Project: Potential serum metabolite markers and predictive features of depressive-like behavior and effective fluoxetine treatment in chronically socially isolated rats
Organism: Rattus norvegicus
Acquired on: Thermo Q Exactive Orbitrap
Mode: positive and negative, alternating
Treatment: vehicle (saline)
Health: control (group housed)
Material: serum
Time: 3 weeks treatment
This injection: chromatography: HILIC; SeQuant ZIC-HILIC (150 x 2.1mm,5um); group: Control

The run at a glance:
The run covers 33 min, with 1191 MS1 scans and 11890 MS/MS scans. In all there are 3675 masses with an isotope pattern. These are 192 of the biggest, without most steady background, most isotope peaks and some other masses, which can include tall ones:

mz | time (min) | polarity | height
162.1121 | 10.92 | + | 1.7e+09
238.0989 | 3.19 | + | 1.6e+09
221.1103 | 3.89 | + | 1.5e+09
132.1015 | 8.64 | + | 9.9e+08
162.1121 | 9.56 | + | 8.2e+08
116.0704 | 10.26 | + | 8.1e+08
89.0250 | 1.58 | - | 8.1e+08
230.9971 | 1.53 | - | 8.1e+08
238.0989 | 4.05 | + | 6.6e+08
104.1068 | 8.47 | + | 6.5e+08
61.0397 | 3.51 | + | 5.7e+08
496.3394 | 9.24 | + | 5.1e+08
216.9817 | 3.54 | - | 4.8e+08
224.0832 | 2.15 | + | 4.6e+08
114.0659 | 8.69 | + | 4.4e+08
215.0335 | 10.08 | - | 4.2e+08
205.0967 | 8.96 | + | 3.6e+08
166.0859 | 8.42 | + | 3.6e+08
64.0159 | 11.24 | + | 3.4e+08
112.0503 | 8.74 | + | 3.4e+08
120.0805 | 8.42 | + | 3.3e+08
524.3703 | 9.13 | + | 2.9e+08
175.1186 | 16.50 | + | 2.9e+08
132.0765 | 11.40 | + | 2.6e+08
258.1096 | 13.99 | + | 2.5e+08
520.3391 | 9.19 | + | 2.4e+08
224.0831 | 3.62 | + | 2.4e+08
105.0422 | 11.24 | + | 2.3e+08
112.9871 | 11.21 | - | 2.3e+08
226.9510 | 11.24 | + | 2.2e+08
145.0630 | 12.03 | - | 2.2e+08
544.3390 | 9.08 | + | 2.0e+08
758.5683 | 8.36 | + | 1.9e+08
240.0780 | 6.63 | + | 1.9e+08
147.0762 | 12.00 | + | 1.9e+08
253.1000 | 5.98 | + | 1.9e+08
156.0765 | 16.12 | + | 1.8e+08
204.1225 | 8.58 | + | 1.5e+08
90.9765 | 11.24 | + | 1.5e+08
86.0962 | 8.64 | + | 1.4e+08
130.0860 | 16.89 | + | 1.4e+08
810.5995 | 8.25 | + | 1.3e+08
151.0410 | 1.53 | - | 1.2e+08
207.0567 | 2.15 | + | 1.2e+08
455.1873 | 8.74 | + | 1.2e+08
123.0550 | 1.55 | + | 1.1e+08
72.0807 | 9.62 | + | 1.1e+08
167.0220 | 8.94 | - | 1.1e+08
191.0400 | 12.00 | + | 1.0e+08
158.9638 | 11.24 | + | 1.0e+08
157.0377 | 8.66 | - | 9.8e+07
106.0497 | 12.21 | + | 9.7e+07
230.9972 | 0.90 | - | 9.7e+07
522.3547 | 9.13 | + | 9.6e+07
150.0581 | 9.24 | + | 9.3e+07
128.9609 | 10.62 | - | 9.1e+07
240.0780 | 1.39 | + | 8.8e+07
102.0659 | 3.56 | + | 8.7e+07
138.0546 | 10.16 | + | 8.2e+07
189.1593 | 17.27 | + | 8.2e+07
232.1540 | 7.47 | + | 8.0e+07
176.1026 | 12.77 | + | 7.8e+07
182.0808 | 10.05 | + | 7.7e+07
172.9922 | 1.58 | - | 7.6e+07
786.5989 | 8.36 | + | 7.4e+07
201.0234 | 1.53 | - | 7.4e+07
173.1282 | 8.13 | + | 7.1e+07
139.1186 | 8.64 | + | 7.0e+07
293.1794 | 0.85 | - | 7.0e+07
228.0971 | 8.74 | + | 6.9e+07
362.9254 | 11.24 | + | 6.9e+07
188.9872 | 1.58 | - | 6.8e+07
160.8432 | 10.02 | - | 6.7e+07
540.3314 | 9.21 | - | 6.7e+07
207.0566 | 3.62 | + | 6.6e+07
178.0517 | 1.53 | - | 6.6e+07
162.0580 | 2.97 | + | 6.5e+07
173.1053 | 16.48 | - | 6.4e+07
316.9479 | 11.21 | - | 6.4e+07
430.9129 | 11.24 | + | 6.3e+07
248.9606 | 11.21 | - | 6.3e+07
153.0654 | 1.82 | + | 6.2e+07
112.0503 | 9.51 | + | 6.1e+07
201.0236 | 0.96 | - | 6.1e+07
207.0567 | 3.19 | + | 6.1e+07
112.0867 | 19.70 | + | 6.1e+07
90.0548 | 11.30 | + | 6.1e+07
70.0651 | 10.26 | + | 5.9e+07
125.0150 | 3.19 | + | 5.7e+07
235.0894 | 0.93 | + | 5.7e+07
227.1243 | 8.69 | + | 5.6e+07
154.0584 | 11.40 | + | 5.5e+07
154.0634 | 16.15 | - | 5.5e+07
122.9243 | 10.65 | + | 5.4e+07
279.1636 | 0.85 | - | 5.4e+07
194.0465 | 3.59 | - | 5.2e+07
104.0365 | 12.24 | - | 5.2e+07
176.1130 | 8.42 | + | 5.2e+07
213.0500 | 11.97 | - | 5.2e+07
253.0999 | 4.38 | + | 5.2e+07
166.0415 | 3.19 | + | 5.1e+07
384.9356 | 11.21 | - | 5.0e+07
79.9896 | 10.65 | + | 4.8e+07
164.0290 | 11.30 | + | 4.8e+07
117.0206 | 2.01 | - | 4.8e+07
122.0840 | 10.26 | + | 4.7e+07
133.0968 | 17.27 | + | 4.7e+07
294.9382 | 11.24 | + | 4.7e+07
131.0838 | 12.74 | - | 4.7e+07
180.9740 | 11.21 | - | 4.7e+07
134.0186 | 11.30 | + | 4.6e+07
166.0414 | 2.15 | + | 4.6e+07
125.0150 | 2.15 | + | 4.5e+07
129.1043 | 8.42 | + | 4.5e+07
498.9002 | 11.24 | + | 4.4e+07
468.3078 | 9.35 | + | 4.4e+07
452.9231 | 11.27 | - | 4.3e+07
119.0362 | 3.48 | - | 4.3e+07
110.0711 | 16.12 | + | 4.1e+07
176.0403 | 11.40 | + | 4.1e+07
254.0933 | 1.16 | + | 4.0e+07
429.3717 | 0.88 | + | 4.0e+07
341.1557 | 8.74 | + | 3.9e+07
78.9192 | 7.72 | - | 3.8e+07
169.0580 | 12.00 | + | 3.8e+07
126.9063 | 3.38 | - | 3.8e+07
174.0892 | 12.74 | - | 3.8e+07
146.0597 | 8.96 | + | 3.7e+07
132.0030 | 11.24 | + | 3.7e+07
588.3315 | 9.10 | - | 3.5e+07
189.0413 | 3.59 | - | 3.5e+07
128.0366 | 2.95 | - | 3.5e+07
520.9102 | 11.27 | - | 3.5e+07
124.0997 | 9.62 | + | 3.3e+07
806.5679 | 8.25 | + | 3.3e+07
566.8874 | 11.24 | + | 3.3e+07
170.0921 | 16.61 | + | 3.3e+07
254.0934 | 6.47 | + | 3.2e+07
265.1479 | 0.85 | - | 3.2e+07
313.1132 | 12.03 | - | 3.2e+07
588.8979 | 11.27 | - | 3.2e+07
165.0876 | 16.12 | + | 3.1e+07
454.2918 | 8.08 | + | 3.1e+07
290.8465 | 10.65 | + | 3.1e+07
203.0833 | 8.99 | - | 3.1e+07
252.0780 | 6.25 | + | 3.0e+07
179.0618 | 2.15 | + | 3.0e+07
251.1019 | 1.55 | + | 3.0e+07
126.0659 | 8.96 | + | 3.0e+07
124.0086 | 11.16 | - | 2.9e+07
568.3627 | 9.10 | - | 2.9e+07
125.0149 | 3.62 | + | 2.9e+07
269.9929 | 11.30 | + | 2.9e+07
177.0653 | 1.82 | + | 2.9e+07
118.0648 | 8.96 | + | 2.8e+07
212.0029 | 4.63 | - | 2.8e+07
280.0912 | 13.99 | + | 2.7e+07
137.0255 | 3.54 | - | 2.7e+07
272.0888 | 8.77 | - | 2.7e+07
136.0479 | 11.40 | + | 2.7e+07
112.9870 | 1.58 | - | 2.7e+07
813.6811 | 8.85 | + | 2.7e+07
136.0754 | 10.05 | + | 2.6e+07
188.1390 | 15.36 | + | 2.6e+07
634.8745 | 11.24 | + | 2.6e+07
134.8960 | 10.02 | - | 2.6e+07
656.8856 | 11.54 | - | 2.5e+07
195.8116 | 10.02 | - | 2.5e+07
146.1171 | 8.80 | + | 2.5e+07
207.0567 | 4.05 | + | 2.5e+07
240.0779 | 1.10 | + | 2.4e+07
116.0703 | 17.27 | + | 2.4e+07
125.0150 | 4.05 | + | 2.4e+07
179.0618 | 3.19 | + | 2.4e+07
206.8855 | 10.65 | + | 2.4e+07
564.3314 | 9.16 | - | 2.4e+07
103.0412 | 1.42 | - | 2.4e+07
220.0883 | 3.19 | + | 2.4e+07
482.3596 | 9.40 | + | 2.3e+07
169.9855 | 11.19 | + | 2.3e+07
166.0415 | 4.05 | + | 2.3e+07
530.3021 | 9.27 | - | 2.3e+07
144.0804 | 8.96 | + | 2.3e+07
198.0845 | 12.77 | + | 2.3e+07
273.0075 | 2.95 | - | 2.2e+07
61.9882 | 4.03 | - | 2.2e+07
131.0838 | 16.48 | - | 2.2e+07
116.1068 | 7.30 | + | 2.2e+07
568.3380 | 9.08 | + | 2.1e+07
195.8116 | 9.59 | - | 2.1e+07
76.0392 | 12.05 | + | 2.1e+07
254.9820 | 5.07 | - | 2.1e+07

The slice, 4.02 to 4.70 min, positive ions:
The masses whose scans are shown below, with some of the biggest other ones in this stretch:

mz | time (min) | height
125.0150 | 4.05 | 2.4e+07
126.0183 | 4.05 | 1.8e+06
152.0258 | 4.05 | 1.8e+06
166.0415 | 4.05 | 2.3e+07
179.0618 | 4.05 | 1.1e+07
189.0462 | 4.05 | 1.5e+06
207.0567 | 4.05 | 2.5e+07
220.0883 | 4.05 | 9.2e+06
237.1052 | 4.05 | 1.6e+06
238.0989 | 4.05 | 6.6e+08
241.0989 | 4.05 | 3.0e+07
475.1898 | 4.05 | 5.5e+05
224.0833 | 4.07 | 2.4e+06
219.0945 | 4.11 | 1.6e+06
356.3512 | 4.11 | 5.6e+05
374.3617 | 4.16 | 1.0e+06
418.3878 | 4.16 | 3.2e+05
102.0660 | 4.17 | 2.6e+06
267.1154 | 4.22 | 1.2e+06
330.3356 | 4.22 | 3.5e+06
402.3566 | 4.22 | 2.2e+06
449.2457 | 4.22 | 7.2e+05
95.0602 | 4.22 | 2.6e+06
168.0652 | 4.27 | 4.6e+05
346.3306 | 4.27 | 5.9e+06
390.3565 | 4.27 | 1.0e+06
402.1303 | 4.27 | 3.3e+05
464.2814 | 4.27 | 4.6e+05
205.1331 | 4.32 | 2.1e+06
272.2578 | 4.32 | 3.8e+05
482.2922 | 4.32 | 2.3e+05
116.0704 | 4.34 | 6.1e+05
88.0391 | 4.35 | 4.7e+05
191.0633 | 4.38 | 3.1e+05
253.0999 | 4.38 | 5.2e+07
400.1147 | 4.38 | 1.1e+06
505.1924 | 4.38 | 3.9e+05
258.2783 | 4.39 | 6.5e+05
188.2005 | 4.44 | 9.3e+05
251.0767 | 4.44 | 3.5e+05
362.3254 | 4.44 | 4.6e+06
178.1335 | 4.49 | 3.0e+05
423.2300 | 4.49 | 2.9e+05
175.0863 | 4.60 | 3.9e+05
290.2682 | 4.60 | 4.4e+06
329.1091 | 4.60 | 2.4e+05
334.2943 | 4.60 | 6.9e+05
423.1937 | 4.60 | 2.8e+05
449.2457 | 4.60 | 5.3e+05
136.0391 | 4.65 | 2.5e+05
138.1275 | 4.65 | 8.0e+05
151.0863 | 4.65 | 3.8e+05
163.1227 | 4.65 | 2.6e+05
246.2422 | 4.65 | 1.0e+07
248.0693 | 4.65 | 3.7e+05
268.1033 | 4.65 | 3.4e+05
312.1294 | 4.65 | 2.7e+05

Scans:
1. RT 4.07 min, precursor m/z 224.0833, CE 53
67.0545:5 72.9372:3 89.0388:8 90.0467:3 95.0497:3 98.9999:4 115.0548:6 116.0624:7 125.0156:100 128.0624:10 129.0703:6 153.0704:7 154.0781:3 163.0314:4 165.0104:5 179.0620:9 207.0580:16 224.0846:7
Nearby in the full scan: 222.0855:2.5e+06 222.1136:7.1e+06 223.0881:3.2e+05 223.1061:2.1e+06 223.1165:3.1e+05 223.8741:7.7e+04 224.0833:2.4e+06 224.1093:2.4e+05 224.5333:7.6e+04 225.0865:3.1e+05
Neutral losses: H3N (ammonia) to 207.0580. Marker ions: 125.0156 chlorobenzyl. Tentative: Norketamine (C12H14ClNO, [M+H]+), NC1(c2ccccc2Cl)CCCCC1=O, or a close isomer.

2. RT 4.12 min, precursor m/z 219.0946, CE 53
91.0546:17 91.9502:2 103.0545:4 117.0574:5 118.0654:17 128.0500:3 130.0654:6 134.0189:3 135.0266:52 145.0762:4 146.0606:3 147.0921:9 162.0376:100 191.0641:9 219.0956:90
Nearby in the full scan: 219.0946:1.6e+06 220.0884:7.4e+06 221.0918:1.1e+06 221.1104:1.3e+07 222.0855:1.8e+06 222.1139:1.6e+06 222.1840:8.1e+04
Assigned product ions: 162.0376 C9H8NS+, 135.0266 C8H7S+. Ion C12H15N2S+, likely [M+H]+ of C12H14N2S; structure open. Confidence 0.97.

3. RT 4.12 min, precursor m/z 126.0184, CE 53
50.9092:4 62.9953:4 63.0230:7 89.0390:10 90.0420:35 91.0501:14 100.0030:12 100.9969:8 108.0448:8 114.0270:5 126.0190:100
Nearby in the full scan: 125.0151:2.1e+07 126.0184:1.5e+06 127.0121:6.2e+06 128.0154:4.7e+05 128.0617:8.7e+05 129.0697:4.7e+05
Precursor loses HCl to 90.0420. Ion formula C7H6Cl+; adduct and structure open. What was isolated is the M+1 isotope of that ion.

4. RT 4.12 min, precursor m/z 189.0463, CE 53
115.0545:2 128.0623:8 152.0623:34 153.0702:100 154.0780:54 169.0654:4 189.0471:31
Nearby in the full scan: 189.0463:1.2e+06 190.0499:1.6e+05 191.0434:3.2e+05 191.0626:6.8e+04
Ion formula C12H10Cl+; adduct and structure open. Confidence 0.99.

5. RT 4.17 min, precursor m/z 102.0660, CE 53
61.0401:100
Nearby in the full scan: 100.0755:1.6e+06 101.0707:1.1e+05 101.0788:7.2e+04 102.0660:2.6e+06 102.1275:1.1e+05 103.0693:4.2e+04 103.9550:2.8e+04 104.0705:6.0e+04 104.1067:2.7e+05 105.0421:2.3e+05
Ion formula C3H8N3O+; adduct and structure open. Confidence 1.00.

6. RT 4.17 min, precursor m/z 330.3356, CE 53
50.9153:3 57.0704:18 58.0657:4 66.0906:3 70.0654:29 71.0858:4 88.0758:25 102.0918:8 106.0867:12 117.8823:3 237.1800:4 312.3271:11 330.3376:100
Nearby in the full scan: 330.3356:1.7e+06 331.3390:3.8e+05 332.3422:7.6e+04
Assigned ions: 312.3271 C20H42NO+, 71.0858 C5H11+, 57.0704 C4H9+. Ion formula C20H44NO2+; adduct and structure open. Confidence 1.00.

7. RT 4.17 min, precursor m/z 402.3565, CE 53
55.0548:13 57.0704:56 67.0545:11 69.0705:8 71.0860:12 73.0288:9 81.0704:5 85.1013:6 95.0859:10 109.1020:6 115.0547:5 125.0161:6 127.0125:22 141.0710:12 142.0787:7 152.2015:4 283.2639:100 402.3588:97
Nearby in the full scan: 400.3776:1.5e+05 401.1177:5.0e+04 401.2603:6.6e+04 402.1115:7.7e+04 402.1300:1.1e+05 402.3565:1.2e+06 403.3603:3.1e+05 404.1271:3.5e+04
Peaks explained: 283.2639 C18H35O2+, 95.0859 C7H11+, 71.0860 C5H11+, 67.0545 C5H7+, 57.0704 C4H9+, 55.0548 C4H7+. Ion formula C23H48NO4+; adduct and structure open. Confidence 0.99.
Ranked candidates for C23H48NO4 [M]+:
- 2-hexadecanoyloxyethyl-bis(2-hydroxyethyl)-methylazanium, CCCCCCCCCCCCCCCC(=O)OCC[N+](C)(CCO)CCO: 37%
- something else: 63%

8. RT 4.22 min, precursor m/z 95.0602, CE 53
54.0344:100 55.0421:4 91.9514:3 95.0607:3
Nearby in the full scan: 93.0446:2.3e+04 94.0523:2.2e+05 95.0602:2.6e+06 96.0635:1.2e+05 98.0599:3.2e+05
Ion formula C5H7N2+; adduct and structure open. Confidence 1.00.

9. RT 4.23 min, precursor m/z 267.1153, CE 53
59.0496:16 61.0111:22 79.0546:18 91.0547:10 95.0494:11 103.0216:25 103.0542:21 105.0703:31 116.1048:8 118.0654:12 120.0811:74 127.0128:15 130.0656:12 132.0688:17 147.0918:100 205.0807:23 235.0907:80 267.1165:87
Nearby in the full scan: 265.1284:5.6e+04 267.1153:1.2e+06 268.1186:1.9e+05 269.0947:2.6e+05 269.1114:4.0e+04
Fragment formulas: 235.0907 C12H15N2OS+, 147.0918 C9H11N2+, 120.0811 C8H10N+. Ion C13H19N2O2S+, likely [M+H]+ of C13H18N2O2S; structure open. Confidence 0.92.

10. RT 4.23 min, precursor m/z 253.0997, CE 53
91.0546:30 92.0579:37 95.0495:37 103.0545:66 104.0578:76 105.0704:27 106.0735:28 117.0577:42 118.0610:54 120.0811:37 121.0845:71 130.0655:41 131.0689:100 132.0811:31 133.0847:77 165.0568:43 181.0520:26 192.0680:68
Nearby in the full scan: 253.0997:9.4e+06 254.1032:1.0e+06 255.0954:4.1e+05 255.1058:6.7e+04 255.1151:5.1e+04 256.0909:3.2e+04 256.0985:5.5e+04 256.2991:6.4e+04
Ion C12H17N2O2S+, likely [M+H]+ of C12H16N2O2S; structure open. This scan alone may not settle the call. Confidence 0.85.

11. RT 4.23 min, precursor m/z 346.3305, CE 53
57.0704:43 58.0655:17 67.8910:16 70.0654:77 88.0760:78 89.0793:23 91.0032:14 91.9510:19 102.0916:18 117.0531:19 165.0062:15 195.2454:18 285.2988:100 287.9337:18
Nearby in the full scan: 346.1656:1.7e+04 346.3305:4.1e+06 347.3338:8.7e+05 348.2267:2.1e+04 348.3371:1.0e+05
Ion formula C20H44NO3+; adduct and structure open. Much of the strong signal is not assigned to this ion.

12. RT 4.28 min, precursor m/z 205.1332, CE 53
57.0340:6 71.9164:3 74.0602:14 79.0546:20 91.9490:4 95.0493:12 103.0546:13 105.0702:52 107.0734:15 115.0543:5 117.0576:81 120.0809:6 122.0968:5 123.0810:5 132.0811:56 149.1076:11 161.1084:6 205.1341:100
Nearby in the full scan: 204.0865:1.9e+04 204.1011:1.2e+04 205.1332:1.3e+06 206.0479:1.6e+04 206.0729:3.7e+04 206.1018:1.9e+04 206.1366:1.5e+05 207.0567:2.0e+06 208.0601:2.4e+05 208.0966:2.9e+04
Assigned ions: 132.0811 C9H10N+, 105.0702 C8H9+. Ion C12H17N2O+, likely [M+H]+ of C12H16N2O; structure open. Confidence 0.94. Likely class: Benzene and substituted derivatives.

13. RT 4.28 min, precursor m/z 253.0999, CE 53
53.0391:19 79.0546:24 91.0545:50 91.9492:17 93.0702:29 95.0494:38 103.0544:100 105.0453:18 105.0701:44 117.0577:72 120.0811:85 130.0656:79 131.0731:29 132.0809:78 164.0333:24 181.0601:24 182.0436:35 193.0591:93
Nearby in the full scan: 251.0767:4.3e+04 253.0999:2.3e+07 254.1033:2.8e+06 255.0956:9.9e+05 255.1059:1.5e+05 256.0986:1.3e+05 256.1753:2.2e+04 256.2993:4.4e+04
Ion C12H17N2O2S+, likely [M+H]+ of C12H16N2O2S; structure open. This scan alone may not settle the call. Confidence 0.85.

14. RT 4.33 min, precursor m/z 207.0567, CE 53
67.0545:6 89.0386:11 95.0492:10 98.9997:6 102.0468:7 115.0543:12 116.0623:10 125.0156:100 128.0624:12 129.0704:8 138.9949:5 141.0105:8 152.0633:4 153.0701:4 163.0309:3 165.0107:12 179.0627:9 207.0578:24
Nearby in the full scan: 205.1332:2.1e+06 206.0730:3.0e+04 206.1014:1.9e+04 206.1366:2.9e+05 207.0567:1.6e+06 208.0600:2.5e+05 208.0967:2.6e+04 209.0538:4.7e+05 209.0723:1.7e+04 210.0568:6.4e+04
Assigned product ions: 165.0107 C9H6ClO+, 125.0156 C7H6Cl+, 115.0543 C9H7+. Ion formula C12H12ClO+; adduct and structure open. Confidence 0.99.

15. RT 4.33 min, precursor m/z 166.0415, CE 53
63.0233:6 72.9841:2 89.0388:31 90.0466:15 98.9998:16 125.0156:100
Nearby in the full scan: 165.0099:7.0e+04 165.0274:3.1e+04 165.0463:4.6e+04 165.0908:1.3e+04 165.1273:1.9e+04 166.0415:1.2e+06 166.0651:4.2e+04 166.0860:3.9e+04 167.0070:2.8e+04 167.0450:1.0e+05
Fragment formulas: 125.0156 C7H6Cl+, 89.0388 C7H5+. Ion formula C9H9ClN+; adduct and structure open. Confidence 0.99. Likely class: Benzene and substituted derivatives.

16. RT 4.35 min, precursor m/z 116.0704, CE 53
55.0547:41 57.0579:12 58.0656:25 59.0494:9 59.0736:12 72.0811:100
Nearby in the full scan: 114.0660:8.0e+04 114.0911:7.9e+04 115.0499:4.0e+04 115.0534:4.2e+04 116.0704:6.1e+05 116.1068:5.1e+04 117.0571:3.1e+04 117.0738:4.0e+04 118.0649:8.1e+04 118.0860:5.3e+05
Peaks explained: 72.0811 C4H10N+, 59.0494 C3H7O+, 58.0656 C3H8N+, 55.0547 C4H7+. Ion formula C5H10NO2+; adduct and structure open. Confidence 1.00.

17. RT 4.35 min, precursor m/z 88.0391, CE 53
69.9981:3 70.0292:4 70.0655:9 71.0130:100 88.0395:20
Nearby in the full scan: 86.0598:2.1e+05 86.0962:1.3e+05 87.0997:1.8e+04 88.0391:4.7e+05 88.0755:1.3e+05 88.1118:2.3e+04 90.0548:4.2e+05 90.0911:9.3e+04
Ion formula C3H6NO2+; adduct and structure open. Confidence 1.00.

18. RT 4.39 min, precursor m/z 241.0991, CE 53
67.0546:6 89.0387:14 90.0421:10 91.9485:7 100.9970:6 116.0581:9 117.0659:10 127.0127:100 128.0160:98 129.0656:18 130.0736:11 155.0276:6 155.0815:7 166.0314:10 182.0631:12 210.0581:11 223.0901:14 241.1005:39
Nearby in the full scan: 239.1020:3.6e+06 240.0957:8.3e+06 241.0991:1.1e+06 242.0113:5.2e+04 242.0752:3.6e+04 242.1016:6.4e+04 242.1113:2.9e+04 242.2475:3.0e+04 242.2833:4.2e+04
Reads as iron adduct ion (FeC10H21N2O+). This scan alone may not settle the call. Confidence 0.88.

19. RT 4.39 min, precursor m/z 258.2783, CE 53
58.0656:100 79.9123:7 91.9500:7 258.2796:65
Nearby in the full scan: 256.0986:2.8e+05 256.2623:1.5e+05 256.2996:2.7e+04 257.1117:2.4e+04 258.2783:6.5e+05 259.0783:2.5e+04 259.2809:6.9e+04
Ion formula C16H36NO+; adduct and structure open. Confidence 0.95.

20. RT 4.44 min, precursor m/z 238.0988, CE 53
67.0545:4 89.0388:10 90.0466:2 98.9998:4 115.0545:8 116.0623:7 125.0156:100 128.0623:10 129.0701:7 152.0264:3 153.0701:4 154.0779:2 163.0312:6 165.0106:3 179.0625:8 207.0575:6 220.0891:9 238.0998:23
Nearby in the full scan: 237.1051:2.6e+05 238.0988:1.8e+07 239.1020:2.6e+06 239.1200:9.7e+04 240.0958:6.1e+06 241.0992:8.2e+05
Marker ions: 125.0156 chlorobenzyl. Ketamine, C13H16ClNO, [M+H]+, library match (level 2). SMILES CNC1(c2ccccc2Cl)CCCCC1=O. Compound class: Benzenoids > Benzene and substituted derivatives.

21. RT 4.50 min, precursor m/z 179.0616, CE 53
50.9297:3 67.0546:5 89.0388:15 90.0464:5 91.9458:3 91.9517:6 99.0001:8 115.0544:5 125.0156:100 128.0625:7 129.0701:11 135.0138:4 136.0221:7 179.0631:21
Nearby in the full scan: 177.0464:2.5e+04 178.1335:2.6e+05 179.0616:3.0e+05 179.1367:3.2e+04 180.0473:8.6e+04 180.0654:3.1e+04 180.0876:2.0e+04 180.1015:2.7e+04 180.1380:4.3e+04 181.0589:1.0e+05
Peaks explained: 125.0156 C7H6Cl+, 89.0388 C7H5+. Ion formula C11H12Cl+; adduct and structure open. Possibly formed in the source. Confidence 0.99.

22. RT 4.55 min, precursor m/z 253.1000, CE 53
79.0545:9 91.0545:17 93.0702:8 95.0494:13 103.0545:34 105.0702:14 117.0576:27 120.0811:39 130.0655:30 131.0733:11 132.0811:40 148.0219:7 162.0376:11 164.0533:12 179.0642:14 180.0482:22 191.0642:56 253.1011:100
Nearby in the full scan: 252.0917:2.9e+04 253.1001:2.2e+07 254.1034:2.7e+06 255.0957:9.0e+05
Assigned ions: 191.0642 C10H11N2S+, 132.0811 C9H10N+, 120.0811 C8H10N+. Ion C12H17N2O2S+, likely [M+H]+ of C12H16N2O2S; structure open. Confidence 0.92.

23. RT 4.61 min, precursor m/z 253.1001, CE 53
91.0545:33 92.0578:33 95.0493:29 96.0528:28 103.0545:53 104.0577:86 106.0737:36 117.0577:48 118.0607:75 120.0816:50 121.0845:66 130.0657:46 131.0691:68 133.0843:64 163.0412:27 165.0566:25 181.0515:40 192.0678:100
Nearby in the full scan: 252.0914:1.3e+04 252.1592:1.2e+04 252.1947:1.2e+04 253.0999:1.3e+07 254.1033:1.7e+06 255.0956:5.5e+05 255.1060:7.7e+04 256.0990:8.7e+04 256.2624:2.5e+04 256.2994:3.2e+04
Ion formula C12H17N2O2S+; adduct and structure open. This scan alone may not settle the call. Much of the strong signal is not assigned to this ion.

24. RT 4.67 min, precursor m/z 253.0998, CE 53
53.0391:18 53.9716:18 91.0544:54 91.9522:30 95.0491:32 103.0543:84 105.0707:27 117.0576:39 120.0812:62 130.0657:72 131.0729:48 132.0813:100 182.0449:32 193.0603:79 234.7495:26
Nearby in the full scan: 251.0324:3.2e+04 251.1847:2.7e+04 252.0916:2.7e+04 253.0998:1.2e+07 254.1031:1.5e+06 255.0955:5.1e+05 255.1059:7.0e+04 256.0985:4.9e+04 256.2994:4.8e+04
Ion C12H17N2O2S+, likely [M+H]+ of C12H16N2O2S; structure open. This scan alone may not settle the call. Confidence 0.85.

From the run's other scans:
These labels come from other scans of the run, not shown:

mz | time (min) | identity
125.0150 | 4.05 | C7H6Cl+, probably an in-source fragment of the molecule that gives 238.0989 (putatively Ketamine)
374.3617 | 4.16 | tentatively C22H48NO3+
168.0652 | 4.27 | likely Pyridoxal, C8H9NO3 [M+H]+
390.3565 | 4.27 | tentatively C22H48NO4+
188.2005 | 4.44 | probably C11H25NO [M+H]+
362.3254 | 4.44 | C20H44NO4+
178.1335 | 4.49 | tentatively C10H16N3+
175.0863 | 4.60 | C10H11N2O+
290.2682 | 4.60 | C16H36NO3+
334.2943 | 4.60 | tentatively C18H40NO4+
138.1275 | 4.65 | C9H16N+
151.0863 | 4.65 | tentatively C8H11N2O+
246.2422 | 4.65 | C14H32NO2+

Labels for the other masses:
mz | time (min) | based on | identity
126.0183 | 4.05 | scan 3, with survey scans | probably an isotope peak of 125.0150
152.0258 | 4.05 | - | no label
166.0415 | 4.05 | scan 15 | C9H9ClN+
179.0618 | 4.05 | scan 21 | C11H12Cl+
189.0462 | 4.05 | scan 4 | C12H10Cl+
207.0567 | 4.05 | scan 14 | C12H12ClO+
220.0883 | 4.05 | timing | probably [M+H-H2O]+ of the molecule that gives 238.0989 (putatively Ketamine)
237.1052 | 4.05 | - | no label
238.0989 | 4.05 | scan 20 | putatively Ketamine, C13H16ClNO [M+H]+
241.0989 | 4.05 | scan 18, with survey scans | probably an isotope peak of 238.0989
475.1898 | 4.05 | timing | probably [2M+H]+ of the molecule that gives 238.0989 (putatively Ketamine)
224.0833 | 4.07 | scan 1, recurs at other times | tentatively Norketamine or an isomer, C12H14ClNO [M+H]+ (perhaps background, or a peak's tail)
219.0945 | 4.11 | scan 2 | probably C12H14N2S [M+H]+
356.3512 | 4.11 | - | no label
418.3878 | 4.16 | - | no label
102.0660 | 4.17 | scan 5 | C3H8N3O+
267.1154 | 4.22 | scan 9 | probably C13H18N2O2S [M+H]+
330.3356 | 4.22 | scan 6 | C20H44NO2+
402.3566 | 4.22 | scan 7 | C23H48NO4+
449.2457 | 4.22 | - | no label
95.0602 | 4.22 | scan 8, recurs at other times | C5H7N2+ (perhaps background, or a peak's tail)
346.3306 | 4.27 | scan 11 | probably C20H44NO3+ (the spectrum may be mixed)
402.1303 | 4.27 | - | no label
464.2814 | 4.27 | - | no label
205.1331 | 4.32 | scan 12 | probably C12H16N2O [M+H]+
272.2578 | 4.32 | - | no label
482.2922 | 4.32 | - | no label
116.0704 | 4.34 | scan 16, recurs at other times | C5H10NO2+ (perhaps background, or a peak's tail)
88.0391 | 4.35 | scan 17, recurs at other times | C3H6NO2+ (perhaps background, or a peak's tail)
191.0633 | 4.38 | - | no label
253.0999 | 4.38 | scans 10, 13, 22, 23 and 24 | probably C12H16N2O2S [M+H]+
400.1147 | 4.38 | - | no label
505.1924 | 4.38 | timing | probably [2M+H]+ of the molecule that gives 253.0999 (C12H16N2O2S)
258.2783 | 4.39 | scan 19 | C16H36NO+
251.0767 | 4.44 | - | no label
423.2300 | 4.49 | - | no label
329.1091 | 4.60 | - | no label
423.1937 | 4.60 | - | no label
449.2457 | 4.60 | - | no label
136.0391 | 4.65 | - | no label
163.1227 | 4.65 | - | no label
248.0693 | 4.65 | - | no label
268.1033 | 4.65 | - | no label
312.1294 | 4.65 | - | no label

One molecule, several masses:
- At 4.05 min, 4 masses probably come from one molecule, putatively Ketamine (C13H16ClNO): 238.0989 [M+H]+, 220.0883 [M+H-H2O]+, 475.1898 [2M+H]+ and 125.0150 fragment.
- At 4.38 min, 2 masses probably come from one molecule, C12H16N2O2S: 253.0999 [M+H]+ and 505.1924 [2M+H]+.